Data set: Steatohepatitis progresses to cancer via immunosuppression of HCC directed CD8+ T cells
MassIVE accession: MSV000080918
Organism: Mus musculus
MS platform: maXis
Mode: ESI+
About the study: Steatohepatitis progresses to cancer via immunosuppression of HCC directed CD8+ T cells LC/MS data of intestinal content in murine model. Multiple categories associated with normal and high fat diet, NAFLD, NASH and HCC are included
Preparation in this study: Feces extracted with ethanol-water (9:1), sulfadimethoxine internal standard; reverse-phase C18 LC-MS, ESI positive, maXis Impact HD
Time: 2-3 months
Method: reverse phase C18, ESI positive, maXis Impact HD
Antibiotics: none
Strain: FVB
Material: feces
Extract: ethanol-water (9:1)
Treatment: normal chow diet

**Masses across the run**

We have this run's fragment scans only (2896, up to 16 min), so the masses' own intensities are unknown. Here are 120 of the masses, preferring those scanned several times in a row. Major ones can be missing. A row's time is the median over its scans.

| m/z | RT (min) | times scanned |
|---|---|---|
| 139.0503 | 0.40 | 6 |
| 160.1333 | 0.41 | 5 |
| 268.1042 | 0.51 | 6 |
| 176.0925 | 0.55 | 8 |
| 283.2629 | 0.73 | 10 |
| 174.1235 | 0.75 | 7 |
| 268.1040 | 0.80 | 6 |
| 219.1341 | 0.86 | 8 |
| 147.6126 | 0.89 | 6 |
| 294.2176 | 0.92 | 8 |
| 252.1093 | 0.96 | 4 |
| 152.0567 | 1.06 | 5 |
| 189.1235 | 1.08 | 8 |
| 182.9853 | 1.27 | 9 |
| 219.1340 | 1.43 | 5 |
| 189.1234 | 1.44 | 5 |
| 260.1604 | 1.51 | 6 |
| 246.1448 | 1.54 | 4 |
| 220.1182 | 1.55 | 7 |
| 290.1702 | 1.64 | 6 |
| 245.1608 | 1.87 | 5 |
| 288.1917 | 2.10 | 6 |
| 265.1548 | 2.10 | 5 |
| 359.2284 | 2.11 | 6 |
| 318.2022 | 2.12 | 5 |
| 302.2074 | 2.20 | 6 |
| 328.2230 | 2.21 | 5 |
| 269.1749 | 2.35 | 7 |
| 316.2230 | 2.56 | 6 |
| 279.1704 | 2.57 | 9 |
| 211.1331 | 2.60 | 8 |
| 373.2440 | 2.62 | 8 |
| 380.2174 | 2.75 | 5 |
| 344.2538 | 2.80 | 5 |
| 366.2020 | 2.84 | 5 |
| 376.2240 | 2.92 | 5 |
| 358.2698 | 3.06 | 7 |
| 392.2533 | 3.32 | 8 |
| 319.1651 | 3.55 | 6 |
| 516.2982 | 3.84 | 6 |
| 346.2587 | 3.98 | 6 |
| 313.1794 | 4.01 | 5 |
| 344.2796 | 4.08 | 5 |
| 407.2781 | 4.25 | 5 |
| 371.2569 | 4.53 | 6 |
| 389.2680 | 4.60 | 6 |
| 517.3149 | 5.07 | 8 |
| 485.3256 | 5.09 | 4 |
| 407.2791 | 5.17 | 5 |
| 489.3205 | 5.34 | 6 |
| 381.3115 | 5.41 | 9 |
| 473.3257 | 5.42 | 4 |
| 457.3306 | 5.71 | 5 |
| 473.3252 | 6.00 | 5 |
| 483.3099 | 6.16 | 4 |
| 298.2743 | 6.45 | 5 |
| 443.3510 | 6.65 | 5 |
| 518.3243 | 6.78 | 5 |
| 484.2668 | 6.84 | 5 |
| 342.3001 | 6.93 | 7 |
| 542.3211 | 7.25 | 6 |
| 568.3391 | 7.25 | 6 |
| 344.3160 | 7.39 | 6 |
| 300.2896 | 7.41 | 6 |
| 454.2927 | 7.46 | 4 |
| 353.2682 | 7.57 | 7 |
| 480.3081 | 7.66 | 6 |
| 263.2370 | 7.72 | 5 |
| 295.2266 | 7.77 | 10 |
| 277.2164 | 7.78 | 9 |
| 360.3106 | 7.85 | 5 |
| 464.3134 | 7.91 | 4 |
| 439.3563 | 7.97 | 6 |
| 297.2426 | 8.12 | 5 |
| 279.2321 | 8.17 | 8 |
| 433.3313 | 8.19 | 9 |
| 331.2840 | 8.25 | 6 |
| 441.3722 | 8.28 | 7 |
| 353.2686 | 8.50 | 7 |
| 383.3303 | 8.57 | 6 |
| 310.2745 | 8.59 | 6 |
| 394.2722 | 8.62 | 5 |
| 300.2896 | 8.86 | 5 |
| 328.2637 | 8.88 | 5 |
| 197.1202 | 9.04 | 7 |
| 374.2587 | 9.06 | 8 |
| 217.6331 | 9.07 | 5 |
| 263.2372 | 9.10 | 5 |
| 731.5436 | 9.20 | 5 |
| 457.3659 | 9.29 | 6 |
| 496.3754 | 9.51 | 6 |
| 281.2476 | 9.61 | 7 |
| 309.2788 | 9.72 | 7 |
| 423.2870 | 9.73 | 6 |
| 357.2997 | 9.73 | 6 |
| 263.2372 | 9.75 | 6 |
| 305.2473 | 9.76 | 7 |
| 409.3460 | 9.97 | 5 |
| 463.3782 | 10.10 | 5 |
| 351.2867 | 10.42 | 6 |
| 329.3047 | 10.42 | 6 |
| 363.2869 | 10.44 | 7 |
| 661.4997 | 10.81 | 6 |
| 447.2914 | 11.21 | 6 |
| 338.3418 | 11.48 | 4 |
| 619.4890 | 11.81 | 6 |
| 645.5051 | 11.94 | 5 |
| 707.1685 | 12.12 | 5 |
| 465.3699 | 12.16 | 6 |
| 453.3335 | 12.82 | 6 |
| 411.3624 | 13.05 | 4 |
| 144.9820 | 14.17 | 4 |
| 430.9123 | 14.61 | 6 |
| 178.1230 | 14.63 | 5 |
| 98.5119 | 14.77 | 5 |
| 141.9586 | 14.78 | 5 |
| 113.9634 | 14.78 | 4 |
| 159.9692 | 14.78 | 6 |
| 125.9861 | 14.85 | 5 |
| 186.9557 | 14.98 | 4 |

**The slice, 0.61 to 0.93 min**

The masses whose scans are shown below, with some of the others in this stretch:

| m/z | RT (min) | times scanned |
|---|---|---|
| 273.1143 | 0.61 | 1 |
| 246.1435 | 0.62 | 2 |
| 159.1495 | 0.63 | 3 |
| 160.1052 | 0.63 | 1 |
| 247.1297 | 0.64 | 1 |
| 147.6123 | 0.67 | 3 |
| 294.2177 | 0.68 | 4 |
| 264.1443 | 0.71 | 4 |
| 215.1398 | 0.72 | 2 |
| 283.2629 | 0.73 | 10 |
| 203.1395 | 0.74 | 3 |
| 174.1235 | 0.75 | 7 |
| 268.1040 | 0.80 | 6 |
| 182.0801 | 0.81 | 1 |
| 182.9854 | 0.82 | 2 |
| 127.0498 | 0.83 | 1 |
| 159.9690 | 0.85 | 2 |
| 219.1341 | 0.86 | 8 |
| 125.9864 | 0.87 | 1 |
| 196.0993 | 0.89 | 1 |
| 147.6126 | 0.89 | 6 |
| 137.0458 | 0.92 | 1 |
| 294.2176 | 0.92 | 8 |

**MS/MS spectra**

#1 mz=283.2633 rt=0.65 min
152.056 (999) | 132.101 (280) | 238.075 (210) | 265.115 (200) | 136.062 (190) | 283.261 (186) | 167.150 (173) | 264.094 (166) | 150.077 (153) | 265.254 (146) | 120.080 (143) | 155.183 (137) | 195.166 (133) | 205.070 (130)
Losses from the precursor: H2O to 265.254.

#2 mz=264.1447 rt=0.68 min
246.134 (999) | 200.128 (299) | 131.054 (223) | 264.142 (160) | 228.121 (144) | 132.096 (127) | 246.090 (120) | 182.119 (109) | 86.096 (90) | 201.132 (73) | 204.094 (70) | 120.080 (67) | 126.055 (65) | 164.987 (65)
Losses from the precursor: H2O to 246.134, CH2O2 + H2O to 200.128. Assigned product ions: 246.134 C11H20NO5+, 200.128 C10H18NO3+, 126.055 C6H8NO2+, 120.080 C8H10N+, 86.096 C5H12N+. Tentative composition C11H22NO6+.

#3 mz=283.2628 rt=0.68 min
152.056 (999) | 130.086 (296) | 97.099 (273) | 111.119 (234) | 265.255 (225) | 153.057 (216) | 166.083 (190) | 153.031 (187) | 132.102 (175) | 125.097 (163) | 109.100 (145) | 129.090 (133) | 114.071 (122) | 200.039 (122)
Fragments: 129.090 C7H13O2+, 125.097 C8H13O+. The ion is C18H35O2+. Some main peaks are unassigned, so the spectrum may be mixed.

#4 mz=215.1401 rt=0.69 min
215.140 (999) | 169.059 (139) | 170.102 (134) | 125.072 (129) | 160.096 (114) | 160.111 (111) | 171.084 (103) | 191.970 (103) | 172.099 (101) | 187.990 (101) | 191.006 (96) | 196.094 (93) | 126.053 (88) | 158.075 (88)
Tentative composition C10H19N2O3+. This scan alone may not settle the call.

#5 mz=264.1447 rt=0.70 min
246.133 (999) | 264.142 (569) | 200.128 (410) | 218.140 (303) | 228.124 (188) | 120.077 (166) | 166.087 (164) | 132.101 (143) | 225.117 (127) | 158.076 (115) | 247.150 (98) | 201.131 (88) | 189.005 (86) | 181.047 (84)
Losses from the precursor: 2 H2O to 228.124, CH2O2 to 218.140, CH2O2 + H2O to 200.128. Assigned ions: 246.133 C11H20NO5+, 200.128 C10H18NO3+. Tentative composition C11H22NO6+. Likely class: Carboxylic acids and derivatives.

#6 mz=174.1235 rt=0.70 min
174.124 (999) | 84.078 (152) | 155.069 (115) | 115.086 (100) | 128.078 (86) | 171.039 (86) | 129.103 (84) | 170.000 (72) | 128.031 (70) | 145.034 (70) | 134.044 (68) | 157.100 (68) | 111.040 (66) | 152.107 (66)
Losses from the precursor: CH3NO to 129.103. Tentative composition C7H16N3O2+. This scan alone may not settle the call.

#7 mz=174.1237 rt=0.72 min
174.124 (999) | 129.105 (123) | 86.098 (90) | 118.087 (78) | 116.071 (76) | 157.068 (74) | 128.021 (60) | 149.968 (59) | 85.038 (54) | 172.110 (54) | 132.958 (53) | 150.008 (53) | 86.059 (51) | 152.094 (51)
Tentative composition C7H16N3O2+. This scan alone may not settle the call.

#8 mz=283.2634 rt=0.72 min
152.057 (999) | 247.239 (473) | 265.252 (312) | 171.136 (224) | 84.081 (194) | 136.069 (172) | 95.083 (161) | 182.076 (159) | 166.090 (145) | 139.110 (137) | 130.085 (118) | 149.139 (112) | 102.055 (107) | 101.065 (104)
Losses from the precursor: H2O to 265.252.

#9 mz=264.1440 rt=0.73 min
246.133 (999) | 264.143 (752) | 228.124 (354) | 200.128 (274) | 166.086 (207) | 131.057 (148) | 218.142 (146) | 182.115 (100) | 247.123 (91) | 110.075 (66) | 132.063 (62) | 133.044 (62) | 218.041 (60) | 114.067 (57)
Losses from the precursor: H2O to 246.133, CH2O2 + H2O to 200.128. Assigned product ions: 246.133 C11H20NO5+, 228.124 C11H18NO4+. C11H22NO6+; most likely C11H21NO6 as [M+H]+. No structure assigned. Likely class: Carboxylic acids and derivatives.

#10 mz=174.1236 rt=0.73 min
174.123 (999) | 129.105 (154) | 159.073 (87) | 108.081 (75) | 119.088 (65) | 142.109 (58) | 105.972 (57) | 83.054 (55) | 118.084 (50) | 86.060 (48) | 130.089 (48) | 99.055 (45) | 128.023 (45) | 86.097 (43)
Tentative composition C7H16N3O2+. This scan alone may not settle the call.

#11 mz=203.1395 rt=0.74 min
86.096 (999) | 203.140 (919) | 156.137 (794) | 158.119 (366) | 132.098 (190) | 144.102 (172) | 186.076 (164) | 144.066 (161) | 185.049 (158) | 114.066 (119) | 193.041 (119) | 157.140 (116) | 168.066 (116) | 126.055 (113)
Losses from the precursor: CH3NO to 158.119, C3H9N to 144.066. Fragments: 144.102 C7H14NO2+, 144.066 C6H10NO3+, 126.055 C6H8NO2+, 86.096 C5H12N+. C9H19N2O3+; most likely C9H18N2O3 as [M+H]+. No structure assigned.

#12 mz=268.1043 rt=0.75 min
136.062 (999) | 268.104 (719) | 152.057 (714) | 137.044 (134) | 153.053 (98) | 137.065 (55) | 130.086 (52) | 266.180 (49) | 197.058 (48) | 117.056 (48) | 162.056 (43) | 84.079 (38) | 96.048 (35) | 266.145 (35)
Losses from the precursor: C5H8O4 to 136.062. Tentative composition C10H14N5O4+. This scan alone may not settle the call.
Candidates for C10H13N5O4 [M+H]+, with the chance of each:
Adenosine, Nc1ncnc2c1ncn2C1OC(CO)C(O)C1O (25%)
none of these (75%)

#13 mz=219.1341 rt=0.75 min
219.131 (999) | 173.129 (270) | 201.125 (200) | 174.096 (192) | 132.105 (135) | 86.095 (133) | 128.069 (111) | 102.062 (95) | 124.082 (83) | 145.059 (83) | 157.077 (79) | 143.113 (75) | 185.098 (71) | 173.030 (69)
Losses from the precursor: H2O to 201.125, CH2O2 to 173.129.

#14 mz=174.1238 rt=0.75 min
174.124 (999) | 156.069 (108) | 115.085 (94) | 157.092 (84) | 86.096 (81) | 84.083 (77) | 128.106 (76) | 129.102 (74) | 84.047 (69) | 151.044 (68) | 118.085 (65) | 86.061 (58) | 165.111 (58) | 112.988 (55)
Losses from the precursor: CH3NO to 129.102. Tentative composition C7H16N3O2+. This scan alone may not settle the call.

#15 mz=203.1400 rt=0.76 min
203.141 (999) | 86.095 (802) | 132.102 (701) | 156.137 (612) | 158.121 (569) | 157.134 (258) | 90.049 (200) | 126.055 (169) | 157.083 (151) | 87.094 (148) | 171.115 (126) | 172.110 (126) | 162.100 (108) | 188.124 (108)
Losses from the precursor: CH2O2 to 157.134. Low-mass fragments fit 157.134 C8H17N2O+, 132.102 C6H14NO2+.

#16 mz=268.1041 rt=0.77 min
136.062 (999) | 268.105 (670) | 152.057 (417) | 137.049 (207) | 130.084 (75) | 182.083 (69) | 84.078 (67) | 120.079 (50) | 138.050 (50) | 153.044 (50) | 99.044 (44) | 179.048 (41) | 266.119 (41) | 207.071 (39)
Losses from the precursor: C5H8O4 to 136.062. Tentative composition C10H14N5O4+. This scan alone may not settle the call.
Candidates for C10H13N5O4 [M+H]+, with the chance of each:
Adenosine, Nc1ncnc2c1ncn2C1OC(CO)C(O)C1O (25%)
none of these (75%)

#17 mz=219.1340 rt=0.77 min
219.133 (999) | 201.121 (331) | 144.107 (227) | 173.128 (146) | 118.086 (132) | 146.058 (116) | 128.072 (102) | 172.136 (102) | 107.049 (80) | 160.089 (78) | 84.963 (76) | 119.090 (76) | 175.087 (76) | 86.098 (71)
Losses from the precursor: CH2O2 to 173.128, C3H9NO2 to 128.072. Tentative composition C9H19N2O4+.

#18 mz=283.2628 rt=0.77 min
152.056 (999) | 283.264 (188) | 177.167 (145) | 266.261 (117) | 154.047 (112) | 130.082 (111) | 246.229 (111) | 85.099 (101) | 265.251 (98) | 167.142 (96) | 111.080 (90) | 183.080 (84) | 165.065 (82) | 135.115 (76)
Peaks explained: 265.251 C18H33O+, 167.142 C11H19O+, 111.080 C7H11O+. Tentative composition C18H35O2+. Some main peaks are unassigned, so the spectrum may be mixed.

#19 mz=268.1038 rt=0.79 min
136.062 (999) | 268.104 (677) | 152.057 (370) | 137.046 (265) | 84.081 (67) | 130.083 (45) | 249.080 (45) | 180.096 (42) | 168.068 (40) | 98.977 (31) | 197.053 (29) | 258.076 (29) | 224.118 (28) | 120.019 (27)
Losses from the precursor: C5H8O4 to 136.062. Assigned product ions: 152.057 C5H6N5O+, 137.046 C5H5N4O+, 136.062 C5H6N5+. Likely Adenosine, Nc1ncnc2c1ncn2C1OC(CO)C(O)C1O (C10H13N5O4, [M+H]+).
Candidates for C10H13N5O4 [M+H]+, with the chance of each:
Adenosine, Nc1ncnc2c1ncn2C1OC(CO)C(O)C1O (81%)
none of these (19%)

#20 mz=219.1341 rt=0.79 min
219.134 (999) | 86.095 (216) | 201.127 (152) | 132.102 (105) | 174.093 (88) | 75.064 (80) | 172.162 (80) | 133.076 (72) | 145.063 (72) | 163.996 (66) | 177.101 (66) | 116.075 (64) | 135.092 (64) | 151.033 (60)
The ion is C9H19N2O4+. This scan alone may not settle the call.

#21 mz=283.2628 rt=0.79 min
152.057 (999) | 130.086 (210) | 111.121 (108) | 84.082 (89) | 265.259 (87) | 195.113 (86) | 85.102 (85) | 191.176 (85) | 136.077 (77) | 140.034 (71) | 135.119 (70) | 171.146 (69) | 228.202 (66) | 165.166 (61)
Tentative composition C18H35O2+. Some main peaks are unassigned, so the spectrum may be mixed.

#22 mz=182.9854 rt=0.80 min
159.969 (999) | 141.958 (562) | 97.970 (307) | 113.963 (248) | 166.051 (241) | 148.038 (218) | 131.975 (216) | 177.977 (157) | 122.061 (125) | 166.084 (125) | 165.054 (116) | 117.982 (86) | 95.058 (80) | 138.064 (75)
Likely inorganic or metal-containing ion.

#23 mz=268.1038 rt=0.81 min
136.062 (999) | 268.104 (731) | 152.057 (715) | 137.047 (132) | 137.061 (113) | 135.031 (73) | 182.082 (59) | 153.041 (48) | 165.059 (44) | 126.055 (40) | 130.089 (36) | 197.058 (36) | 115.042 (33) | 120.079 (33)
Losses from the precursor: C5H8O4 to 136.062. Peaks explained: 152.057 C5H6N5O+, 136.062 C5H6N5+. [M+H]+ of C10H13N5O4; probably Adenosine, Nc1ncnc2c1ncn2C1OC(CO)C(O)C1O or a near isomer.
Candidates for C10H13N5O4 [M+H]+, with the chance of each:
Adenosine, Nc1ncnc2c1ncn2C1OC(CO)C(O)C1O (39%)
none of these (61%)

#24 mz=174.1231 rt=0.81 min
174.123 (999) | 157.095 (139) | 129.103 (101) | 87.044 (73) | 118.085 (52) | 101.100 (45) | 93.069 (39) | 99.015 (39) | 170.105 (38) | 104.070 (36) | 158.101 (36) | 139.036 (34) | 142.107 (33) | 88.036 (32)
Tentative composition C7H16N3O2+. This scan alone may not settle the call.

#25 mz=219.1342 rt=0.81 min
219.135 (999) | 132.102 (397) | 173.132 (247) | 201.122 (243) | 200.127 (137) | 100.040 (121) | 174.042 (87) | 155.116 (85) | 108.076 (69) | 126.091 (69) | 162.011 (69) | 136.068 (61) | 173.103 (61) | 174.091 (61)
Fragments: 132.102 C6H14NO2+, 126.091 C7H12NO+, 100.040 C4H6NO2+. C9H19N2O4+; most likely C9H18N2O4 as [M+H]+. No structure assigned.

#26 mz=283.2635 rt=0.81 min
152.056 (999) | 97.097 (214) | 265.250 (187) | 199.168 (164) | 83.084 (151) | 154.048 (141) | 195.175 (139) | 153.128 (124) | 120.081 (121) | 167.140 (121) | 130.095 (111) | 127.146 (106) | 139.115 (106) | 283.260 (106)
Not annotated.

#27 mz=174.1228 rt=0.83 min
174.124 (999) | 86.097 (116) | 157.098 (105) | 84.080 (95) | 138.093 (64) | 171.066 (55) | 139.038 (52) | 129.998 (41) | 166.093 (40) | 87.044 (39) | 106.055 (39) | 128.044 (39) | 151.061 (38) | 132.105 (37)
Tentative composition C7H16N3O2+. This scan alone may not settle the call.

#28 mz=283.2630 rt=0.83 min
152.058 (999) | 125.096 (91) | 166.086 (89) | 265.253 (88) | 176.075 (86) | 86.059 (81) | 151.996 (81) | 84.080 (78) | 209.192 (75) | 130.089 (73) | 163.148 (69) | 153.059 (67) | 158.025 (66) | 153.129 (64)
Assigned ions: 265.253 C18H33O+, 125.096 C8H13O+. Tentative composition C18H35O2+. Some main peaks are unassigned, so the spectrum may be mixed.

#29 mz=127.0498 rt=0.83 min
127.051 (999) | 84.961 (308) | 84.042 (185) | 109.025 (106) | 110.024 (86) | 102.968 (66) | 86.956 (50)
Losses from the precursor: NH3 to 110.024. Tentative composition C5H7N2O2+. This scan alone may not settle the call.

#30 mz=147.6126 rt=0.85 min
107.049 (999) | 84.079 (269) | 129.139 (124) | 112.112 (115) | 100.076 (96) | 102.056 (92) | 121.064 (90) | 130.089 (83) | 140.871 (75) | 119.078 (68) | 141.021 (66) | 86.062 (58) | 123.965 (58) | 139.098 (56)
Unassigned.

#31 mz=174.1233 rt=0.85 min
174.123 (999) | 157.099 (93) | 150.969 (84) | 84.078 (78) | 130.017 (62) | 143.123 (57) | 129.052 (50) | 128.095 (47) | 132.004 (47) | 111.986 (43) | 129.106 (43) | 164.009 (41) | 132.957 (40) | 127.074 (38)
Tentative composition C7H16N3O2+. This scan alone may not settle the call.

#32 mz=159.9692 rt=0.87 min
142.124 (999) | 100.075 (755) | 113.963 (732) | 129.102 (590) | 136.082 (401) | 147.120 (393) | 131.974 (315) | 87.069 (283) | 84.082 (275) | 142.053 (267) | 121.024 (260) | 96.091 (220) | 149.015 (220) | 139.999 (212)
Losses from the precursor: CO to 131.974, CH2O2 to 113.963. Tentative composition C4H2NO4S+. This scan alone may not settle the call. Some main peaks are unassigned, so the spectrum may be mixed.

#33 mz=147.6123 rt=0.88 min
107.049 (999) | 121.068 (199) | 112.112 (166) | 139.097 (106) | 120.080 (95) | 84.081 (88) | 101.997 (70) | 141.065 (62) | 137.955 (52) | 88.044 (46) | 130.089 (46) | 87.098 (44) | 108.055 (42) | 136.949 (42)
Unassigned.

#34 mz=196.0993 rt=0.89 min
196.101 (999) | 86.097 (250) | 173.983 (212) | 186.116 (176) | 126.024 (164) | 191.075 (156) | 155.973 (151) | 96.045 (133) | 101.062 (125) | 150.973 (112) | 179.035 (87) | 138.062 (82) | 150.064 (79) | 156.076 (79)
Low-mass fragments fit 96.045 C5H6NO+, 86.097 C5H12N+.

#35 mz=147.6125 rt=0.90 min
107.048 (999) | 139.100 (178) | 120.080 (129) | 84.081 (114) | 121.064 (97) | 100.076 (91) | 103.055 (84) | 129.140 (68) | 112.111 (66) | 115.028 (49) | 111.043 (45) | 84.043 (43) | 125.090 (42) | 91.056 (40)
Not annotated.

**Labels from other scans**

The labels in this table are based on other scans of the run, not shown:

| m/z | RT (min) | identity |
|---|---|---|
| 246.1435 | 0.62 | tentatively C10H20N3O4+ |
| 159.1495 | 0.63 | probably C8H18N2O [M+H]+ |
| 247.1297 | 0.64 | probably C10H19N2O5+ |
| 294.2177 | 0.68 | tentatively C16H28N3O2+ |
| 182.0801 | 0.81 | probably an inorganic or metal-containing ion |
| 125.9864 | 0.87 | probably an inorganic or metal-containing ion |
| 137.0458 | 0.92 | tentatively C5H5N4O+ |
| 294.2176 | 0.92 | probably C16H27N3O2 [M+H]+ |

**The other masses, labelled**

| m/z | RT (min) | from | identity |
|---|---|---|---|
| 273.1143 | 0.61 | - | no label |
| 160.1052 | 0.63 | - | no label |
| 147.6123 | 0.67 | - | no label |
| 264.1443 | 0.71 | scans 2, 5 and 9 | probably C11H21NO6 [M+H]+ |
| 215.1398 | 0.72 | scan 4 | tentatively C10H19N2O3+ |
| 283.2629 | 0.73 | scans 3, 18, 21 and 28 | probably C18H35O2+ (the spectrum may be mixed) |
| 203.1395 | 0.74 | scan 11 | probably C9H18N2O3 [M+H]+ |
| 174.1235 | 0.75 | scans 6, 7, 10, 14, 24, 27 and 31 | tentatively C7H16N3O2+ |
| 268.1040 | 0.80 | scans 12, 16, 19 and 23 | likely Adenosine, C10H13N5O4 [M+H]+ |
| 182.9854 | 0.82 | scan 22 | probably an inorganic or metal-containing ion |
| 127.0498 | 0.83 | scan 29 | tentatively C5H7N2O2+ |
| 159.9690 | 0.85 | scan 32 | tentatively C4H2NO4S+ (the spectrum may be mixed) |
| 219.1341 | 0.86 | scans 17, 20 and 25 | probably C9H18N2O4 [M+H]+ |
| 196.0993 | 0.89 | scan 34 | no label |
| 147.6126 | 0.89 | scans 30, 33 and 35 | no label |